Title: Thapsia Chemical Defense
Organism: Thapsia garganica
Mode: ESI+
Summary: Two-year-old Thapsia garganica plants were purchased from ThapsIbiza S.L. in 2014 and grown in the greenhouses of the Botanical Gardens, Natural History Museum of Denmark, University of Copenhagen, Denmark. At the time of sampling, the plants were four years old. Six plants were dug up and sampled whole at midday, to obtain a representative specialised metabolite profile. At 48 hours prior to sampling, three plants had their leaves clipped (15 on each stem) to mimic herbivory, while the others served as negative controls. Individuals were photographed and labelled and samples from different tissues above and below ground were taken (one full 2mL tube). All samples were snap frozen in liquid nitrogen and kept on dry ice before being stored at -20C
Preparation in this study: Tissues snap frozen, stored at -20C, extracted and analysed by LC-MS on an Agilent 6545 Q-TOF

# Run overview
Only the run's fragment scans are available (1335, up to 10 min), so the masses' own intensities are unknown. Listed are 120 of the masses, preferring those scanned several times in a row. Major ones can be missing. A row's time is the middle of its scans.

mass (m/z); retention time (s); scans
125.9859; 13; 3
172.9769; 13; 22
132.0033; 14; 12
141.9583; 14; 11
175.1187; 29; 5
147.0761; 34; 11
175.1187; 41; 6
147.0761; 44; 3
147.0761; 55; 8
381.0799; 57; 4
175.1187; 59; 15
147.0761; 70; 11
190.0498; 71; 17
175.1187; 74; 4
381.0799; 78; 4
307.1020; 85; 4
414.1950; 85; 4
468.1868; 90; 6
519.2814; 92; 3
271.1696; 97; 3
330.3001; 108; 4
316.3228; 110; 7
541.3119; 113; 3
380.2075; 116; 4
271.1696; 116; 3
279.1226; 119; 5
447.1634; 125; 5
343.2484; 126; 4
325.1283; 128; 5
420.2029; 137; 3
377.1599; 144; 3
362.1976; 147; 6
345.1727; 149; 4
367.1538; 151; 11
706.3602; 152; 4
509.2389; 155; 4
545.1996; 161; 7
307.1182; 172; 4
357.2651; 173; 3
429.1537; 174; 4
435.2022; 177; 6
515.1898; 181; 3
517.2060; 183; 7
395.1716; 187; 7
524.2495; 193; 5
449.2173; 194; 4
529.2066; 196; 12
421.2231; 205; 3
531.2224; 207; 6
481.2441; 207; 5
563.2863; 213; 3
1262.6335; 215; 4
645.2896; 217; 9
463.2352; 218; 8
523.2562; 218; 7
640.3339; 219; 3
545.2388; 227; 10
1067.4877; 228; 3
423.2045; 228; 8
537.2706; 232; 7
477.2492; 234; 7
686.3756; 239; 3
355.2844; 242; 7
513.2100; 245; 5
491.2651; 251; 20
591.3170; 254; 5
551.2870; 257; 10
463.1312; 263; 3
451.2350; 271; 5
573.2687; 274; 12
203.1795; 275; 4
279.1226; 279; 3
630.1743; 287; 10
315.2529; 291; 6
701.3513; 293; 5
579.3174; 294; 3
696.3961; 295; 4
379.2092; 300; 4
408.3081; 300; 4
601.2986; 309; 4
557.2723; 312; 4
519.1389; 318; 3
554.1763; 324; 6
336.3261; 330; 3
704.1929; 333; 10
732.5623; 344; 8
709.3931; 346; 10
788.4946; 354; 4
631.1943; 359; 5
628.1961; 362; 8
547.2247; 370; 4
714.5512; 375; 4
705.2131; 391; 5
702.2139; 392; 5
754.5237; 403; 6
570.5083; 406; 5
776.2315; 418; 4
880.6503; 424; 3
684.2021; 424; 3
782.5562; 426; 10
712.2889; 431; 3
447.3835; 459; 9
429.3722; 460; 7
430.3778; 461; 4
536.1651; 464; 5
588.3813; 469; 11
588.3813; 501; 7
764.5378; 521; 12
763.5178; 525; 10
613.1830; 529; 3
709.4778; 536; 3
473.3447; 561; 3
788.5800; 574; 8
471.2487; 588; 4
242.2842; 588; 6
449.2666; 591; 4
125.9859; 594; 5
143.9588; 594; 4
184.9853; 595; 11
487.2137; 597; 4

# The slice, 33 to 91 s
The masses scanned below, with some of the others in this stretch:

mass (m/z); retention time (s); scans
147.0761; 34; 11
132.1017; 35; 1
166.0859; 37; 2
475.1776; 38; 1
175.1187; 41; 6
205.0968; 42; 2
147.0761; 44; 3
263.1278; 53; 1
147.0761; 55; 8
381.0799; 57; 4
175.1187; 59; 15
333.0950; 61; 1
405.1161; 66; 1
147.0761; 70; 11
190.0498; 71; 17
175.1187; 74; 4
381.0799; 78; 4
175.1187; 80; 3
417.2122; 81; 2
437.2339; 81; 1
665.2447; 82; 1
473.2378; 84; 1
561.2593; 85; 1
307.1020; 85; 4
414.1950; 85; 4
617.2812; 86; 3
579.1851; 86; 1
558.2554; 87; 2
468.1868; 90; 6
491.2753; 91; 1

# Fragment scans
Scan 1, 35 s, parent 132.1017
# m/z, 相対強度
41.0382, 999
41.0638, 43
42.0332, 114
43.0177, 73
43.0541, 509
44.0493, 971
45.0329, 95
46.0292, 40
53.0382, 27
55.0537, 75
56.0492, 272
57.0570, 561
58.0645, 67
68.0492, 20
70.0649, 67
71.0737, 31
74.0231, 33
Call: C6H14NO2+; most likely C6H13NO2 as [M+H]+. No structure assigned.
Fragment ions:
- 41.0382 C3H5+ (C3H9NO2 lost)
- 42.0332 C2H4N+ (C4H10O2 lost)
- 43.0177 C2H3O+ (C4H11NO lost)
- 43.0541 C3H7+ (C3H7NO2 lost)
- 44.0493 C2H6N+ (C4H8O2 lost)
- 45.0329 C2H5O+ (C4H9NO lost)
- 46.0292 CH4NO+ (C5H10O lost)
- 55.0537 C4H7+ (C2H7NO2 lost)
- 56.0492 C3H6N+ (C3H8O2 lost)
- 58.0645 C3H8N+ (C3H6O2 lost)
- 70.0649 C4H8N+ (C2H6O2 lost)
Candidates for C6H13NO2 [M+H]+, with the chance of each:
- Leucine, CC(C)CC(N)C(=O)O (40%)
- Isoleucine, CCC(C)C(N)C(=O)O (20%)
- not listed (40%)

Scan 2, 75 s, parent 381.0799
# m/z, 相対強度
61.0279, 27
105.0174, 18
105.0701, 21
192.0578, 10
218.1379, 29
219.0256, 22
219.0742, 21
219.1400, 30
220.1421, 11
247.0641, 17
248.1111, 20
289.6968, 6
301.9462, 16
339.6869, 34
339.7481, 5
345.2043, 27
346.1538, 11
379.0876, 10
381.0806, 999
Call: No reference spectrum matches. Formula: undetermined. Losses from the precursor: C6H10O5 to 219.0256. Fragments with one fitting formula: 105.0701 C8H9+, 105.0174 C3H5O4+, 61.0279 C2H5O2+.

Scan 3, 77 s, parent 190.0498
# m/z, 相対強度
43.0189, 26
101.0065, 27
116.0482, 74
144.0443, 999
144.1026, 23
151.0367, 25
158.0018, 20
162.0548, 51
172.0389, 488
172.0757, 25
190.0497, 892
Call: Likely Kynurenic acid, O=C(O)c1cc(=O)c2ccccc2[nH]1 (C10H7NO3, [M+H]+).
Fragment ions:
- 144.0443 C9H6NO+ (CH2O2 lost)
- 162.0548 C9H8NO2+ (CO lost)
- 172.0389 C10H6NO2+ (H2O lost)
- 190.0497 C10H8NO3+ precursor
Candidates for C10H7NO3 [M+H]+, with the chance of each:
- Kynurenic acid, O=C(O)c1cc(=O)c2ccccc2[nH]1 (78%)
- 8-hydroxy-2-quinolinecarboxylic acid, O=C(O)c1ccc2cccc(O)c2n1 (4%)
- not listed (18%)

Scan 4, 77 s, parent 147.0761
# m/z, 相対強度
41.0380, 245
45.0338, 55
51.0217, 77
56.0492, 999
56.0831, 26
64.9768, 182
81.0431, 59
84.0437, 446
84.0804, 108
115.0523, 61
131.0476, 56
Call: Likely Glutamine, NC(=O)CCC(N)C(=O)O (C5H10N2O3, [M+H]+).
Fragment ions:
- 41.0380 C3H5+
- 45.0338 C2H5O+
- 56.0492 C3H6N+ (C2H5NO3 lost)
- 84.0437 C4H6NO+ (CH5NO2 lost)
Candidates for C5H10N2O3 [M+H]+, with the chance of each:
- Glutamine, NC(=O)CCC(N)C(=O)O (86%)
- not listed (14%)

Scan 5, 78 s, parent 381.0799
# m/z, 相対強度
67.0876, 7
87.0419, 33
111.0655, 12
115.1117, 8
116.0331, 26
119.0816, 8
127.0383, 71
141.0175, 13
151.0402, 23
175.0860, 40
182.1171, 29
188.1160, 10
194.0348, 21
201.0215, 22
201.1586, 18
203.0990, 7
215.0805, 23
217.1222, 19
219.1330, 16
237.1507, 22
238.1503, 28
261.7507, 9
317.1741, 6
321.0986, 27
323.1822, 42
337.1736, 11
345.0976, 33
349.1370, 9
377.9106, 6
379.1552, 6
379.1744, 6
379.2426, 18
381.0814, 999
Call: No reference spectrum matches. Formula: undetermined. Fragments with one fitting formula: 116.0331 C4H6NO3+, 115.1117 C7H15O+, 111.0655 C4H7N4+.

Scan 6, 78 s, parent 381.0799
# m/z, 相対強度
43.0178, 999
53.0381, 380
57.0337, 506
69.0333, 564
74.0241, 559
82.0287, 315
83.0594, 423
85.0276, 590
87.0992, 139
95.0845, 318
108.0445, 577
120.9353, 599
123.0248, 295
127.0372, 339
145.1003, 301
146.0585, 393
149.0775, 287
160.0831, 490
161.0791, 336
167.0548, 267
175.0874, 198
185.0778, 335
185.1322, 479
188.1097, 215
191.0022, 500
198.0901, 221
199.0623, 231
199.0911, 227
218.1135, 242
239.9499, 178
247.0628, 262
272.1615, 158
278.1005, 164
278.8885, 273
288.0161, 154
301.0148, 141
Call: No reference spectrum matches. Formula: undetermined. Fragments with one fitting formula: 145.1003 C11H13+, 108.0445 C6H6NO+, 95.0845 C7H11+, 85.0276 C4H5O2+, 83.0594 C4H7N2+, 82.0287 C4H4NO+, 74.0241 C2H4NO2+, 57.0337 C3H5O+, 53.0381 C4H5+, 43.0178 C2H3O+.

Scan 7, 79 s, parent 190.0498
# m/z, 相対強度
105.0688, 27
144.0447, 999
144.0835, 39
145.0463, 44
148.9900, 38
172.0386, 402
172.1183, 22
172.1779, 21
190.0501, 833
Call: Likely Kynurenic acid, O=C(O)c1cc(=O)c2ccccc2[nH]1 (C10H7NO3, [M+H]+).
Fragment ions:
- 144.0447 C9H6NO+ (CH2O2 lost)
- 172.0386 C10H6NO2+ (H2O lost)
- 190.0501 C10H8NO3+ precursor
Candidates for C10H7NO3 [M+H]+, with the chance of each:
- Kynurenic acid, O=C(O)c1cc(=O)c2ccccc2[nH]1 (78%)
- 8-hydroxy-2-quinolinecarboxylic acid, O=C(O)c1ccc2cccc(O)c2n1 (4%)
- not listed (18%)

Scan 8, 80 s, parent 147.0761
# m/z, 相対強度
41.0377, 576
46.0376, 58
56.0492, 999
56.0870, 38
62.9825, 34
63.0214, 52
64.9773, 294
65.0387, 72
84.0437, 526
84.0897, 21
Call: Likely Glutamine, NC(=O)CCC(N)C(=O)O (C5H10N2O3, [M+H]+).
Fragment ions:
- 41.0377 C3H5+
- 56.0492 C3H6N+ (C2H5NO3 lost)
- 84.0437 C4H6NO+ (CH5NO2 lost)
Candidates for C5H10N2O3 [M+H]+, with the chance of each:
- Glutamine, NC(=O)CCC(N)C(=O)O (86%)
- not listed (14%)

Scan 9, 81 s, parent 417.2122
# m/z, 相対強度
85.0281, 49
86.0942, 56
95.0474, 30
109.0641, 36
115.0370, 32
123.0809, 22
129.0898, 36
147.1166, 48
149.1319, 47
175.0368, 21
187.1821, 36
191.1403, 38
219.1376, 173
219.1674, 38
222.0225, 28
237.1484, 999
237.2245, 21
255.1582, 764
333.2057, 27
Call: C20H33O9+; most likely C20H32O9 as [M+H]+. No structure assigned.
Fragment ions:
- 85.0281 C4H5O2+
- 147.1166 C11H15+
- 149.1319 C11H17+
- 219.1376 C14H19O2+
- 237.1484 C14H21O3+
- 255.1582 C14H23O4+

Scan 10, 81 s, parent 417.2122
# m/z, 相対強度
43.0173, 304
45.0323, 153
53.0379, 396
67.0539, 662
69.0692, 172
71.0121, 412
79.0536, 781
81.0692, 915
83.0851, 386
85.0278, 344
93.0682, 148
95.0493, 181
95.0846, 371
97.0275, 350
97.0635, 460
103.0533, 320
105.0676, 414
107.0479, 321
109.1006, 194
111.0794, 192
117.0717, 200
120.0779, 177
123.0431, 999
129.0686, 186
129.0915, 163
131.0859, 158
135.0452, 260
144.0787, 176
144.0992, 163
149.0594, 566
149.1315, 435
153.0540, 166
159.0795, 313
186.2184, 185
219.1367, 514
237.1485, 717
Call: C20H33O9+; most likely C20H32O9 as [M+H]+. No structure assigned. A better scan would help confirm this.
Fragment ions:
- 43.0173 C2H3O+
- 53.0379 C4H5+
- 67.0539 C5H7+
- 69.0692 C5H9+
- 71.0121 C3H3O2+
- 79.0536 C6H7+
- 81.0692 C6H9+
- 83.0851 C6H11+
- 85.0278 C4H5O2+
- 95.0493 C6H7O+
- 95.0846 C7H11+
- 97.0275 C5H5O2+
- 103.0533 C8H7+
- 107.0479 C7H7O+
- 109.1006 C8H13+
- 111.0794 C7H11O+
- 123.0431 C7H7O2+
- 129.0686 C10H9+
- 129.0915 C7H13O2+
- 131.0859 C10H11+
- 149.0594 C9H9O2+
- 149.1315 C11H17+
- 153.0540 C8H9O3+
- 159.0795 C11H11O+
- 219.1367 C14H19O2+
- 237.1485 C14H21O3+

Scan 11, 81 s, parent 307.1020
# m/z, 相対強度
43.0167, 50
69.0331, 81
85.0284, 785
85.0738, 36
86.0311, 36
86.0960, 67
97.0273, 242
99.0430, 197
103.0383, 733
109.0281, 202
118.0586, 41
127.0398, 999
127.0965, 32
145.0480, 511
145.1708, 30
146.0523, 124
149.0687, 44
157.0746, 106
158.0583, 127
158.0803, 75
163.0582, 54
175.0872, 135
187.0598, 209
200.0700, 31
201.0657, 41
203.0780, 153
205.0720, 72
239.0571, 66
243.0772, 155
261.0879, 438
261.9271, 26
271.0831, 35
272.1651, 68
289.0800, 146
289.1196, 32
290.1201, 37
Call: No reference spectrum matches. Formula: undetermined. Losses from the precursor: C6H10O5 to 145.0480, C6H12O6 to 127.0398. Fragments with one fitting formula: 103.0383 C4H7O3+, 86.0960 C5H12N+, 85.0284 C4H5O2+.

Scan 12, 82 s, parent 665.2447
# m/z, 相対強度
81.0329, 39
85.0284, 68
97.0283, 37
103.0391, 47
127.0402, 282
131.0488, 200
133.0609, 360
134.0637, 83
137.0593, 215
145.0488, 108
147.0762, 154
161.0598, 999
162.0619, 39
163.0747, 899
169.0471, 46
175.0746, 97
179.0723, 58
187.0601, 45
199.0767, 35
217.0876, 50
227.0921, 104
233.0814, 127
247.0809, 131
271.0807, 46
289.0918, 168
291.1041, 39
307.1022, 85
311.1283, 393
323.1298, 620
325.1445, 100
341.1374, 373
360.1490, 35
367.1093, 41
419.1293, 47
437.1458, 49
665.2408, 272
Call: Ion formula C32H41O15+; adduct and structure open.
Fragment ions:
- 85.0284 C4H5O2+
- 103.0391 C4H7O3+
- 131.0488 C9H7O+
- 137.0593 C8H9O2+
- 145.0488 C6H9O4+
- 161.0598 C10H9O2+
- 163.0747 C10H11O2+
- 175.0746 C11H11O2+
- 187.0601 C8H11O5+
- 227.0921 C11H15O5+
- 233.0814 C13H13O4+
- 247.0809 C10H15O7+
- 271.0807 C12H15O7+
- 289.0918 C12H17O8+
- 307.1022 C12H19O9+
- 311.1283 C19H19O4+
- 325.1445 C20H21O4+
- 341.1374 C20H21O5+
- 367.1093 C10H23O14+
- 665.2408 C32H41O15+ precursor

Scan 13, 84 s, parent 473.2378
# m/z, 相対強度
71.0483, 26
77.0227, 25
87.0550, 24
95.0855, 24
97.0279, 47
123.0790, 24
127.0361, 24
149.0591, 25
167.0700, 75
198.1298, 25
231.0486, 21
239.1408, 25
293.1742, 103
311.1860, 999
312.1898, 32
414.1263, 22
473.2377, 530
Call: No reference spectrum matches. Formula: undetermined. Losses from the precursor: C6H10O5 to 311.1860, C6H12O6 to 293.1742.

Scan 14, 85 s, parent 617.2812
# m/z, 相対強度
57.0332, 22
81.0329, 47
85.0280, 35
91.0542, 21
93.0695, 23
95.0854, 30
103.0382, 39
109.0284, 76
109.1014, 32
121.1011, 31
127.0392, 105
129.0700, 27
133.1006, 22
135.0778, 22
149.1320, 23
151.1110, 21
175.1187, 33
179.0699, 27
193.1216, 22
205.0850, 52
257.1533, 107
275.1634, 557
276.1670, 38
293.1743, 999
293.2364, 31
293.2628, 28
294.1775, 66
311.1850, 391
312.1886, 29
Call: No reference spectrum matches. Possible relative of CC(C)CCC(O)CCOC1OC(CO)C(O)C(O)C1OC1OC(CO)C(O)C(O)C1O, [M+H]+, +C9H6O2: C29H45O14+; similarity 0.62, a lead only. Formula: undetermined. Losses from the precursor: C12H20O10 to 293.1743. Fragments with one fitting formula: 127.0392 C6H7O3+, 109.0284 C6H5O2+.

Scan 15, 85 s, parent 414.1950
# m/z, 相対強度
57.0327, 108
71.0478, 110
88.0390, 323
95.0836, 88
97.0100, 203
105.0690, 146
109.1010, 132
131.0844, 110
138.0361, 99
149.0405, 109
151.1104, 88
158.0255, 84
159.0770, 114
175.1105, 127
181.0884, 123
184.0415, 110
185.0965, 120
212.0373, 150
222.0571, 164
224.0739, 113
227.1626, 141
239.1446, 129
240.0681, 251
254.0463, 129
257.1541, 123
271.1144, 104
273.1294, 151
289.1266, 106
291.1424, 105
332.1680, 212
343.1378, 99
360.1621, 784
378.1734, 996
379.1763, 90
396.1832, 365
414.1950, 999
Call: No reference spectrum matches. Ranked ion formulas (unconfirmed): C20H32NO6S+ 0.57. If C20H32NO6S+: fragments: 396.1832 C20H30NO5S+, 378.1734 C20H28NO4S+, 360.1621 C20H26NO3S+, 332.1680 C19H26NO2S+, 289.1266 C17H21O2S+, 273.1294 C17H21OS+, 271.1144 C17H19OS+, 257.1541 C17H21O2+, 254.0463 C11H12NO4S+, 240.0681 C11H14NO3S+, 239.1446 C14H23OS+, 227.1626 C13H23O3+, 224.0739 C11H14NO2S+, 222.0571 C11H12NO2S+, 212.0373 C9H10NO3S+, 185.0965 C13H13O+, 184.0415 C8H10NO2S+, 181.0884 C7H17O3S+, 175.1105 C12H15O+, 151.1104 C10H15O+, 138.0361 C7H8NS+, 131.0844 C10H11+, 109.1010 C8H13+, 105.0690 C8H9+, 97.0100 C5H5S+, 88.0390 C3H6NO2+, 57.0327 C3H5O+. Losses from the precursor: H2O to 396.1832, 2 H2O to 378.1734, 3 H2O to 360.1621.

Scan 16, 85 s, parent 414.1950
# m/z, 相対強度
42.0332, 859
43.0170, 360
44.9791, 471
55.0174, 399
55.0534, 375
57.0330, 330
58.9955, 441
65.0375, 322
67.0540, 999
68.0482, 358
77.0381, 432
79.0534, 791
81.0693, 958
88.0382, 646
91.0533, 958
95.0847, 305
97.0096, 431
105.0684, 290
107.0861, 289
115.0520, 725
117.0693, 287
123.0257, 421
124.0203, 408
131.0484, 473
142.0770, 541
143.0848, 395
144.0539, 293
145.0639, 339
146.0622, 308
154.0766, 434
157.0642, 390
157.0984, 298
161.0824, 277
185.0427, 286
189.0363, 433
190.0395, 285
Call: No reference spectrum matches. Ranked ion formulas (unconfirmed): C20H32NO6S+ 0.35. Fragments with one fitting formula: 143.0848 C11H11+, 117.0693 C9H9+, 107.0861 C8H11+, 95.0847 C7H11+, 91.0533 C7H7+, 88.0382 C3H6NO2+, 81.0693 C6H9+, 79.0534 C6H7+, 77.0381 C6H5+, 67.0540 C5H7+, 65.0375 C5H5+, 57.0330 C3H5O+, 55.0534 C4H7+, 55.0174 C3H3O+, 43.0170 C2H3O+, 42.0332 C2H4N+.

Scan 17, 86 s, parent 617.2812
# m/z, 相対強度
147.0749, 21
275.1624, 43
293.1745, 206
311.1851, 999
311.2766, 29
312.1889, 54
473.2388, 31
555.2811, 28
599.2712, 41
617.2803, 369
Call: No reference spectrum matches. Ranked ion formulas (unconfirmed): C30H41N4O10+ 0.21. Losses from the precursor: C12H20O10 to 293.1745.

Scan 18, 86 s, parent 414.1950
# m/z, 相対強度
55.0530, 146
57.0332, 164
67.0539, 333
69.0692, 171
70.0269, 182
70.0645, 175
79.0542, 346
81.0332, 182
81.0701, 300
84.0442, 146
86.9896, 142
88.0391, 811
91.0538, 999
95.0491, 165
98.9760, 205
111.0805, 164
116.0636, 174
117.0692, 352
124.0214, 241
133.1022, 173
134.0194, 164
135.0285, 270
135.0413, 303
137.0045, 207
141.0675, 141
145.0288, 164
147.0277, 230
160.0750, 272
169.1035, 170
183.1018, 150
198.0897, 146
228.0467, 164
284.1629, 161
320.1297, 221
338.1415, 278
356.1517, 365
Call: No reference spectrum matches. Ranked ion formulas (unconfirmed): C20H32NO6S+ 0.14. Fragments with one fitting formula: 117.0692 C9H9+, 111.0805 C7H11O+, 95.0491 C6H7O+, 91.0538 C7H7+, 88.0391 C3H6NO2+, 84.0442 C4H6NO+, 81.0701 C6H9+, 79.0542 C6H7+, 70.0645 C4H8N+, 69.0692 C5H9+, 67.0539 C5H7+, 57.0332 C3H5O+.

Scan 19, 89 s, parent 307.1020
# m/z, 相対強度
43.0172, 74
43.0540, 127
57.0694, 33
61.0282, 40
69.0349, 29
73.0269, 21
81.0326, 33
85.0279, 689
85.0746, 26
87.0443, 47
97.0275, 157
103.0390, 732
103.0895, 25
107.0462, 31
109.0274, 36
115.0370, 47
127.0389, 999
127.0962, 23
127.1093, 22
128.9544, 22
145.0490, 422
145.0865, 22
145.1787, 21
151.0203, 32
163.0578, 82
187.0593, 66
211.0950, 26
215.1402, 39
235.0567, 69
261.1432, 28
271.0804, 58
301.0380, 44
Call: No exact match. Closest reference: Turanose, OCC1OC(OC2C(O)C(O)COC2(O)CO)C(O)C(O)C1O ([M+H-H2O]+ 325.1129), shifted by -18.0106 (-H2O). That gives C12H19O9+. The link is tentative.
Fragment ions:
- 81.0326 C5H5O+
- 85.0279 C4H5O2+
- 97.0275 C5H5O2+
- 103.0390 C4H7O3+
- 109.0274 C6H5O2+
- 127.0389 C6H7O3+
- 145.0490 C6H9O4+
- 271.0804 C12H15O7+ (2 H2O lost)

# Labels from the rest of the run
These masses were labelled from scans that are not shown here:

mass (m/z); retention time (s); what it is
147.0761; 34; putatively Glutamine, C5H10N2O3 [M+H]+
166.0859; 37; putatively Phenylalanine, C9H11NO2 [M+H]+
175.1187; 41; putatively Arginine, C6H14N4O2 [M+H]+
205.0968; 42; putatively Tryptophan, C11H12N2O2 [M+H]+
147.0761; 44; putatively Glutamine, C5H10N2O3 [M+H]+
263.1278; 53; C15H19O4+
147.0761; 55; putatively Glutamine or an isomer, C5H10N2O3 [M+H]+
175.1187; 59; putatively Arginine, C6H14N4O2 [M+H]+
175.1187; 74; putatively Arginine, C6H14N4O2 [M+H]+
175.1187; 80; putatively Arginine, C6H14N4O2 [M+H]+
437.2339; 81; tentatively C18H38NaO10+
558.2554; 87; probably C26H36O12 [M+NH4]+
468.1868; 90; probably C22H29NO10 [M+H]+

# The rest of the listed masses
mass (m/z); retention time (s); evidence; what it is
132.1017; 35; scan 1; probably C6H13NO2 [M+H]+
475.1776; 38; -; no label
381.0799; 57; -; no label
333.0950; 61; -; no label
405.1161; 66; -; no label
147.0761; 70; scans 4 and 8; likely Glutamine, C5H10N2O3 [M+H]+
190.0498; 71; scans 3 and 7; likely Kynurenic acid, C10H7NO3 [M+H]+
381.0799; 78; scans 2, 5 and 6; no label
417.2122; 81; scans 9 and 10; probably C20H32O9 [M+H]+
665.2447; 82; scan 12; C32H41O15+
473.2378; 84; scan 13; no label
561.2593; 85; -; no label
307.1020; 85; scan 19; C12H19O9+
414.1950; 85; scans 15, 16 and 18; no label
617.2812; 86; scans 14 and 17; no label
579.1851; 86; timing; probably [M+K]+ of the molecule that gives 558.2554 (C26H36O12)
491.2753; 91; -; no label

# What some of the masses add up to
- At 87 s, 2 masses probably come from one molecule, C26H36O12: 558.2554 [M+NH4]+ and 579.1851 [M+K]+.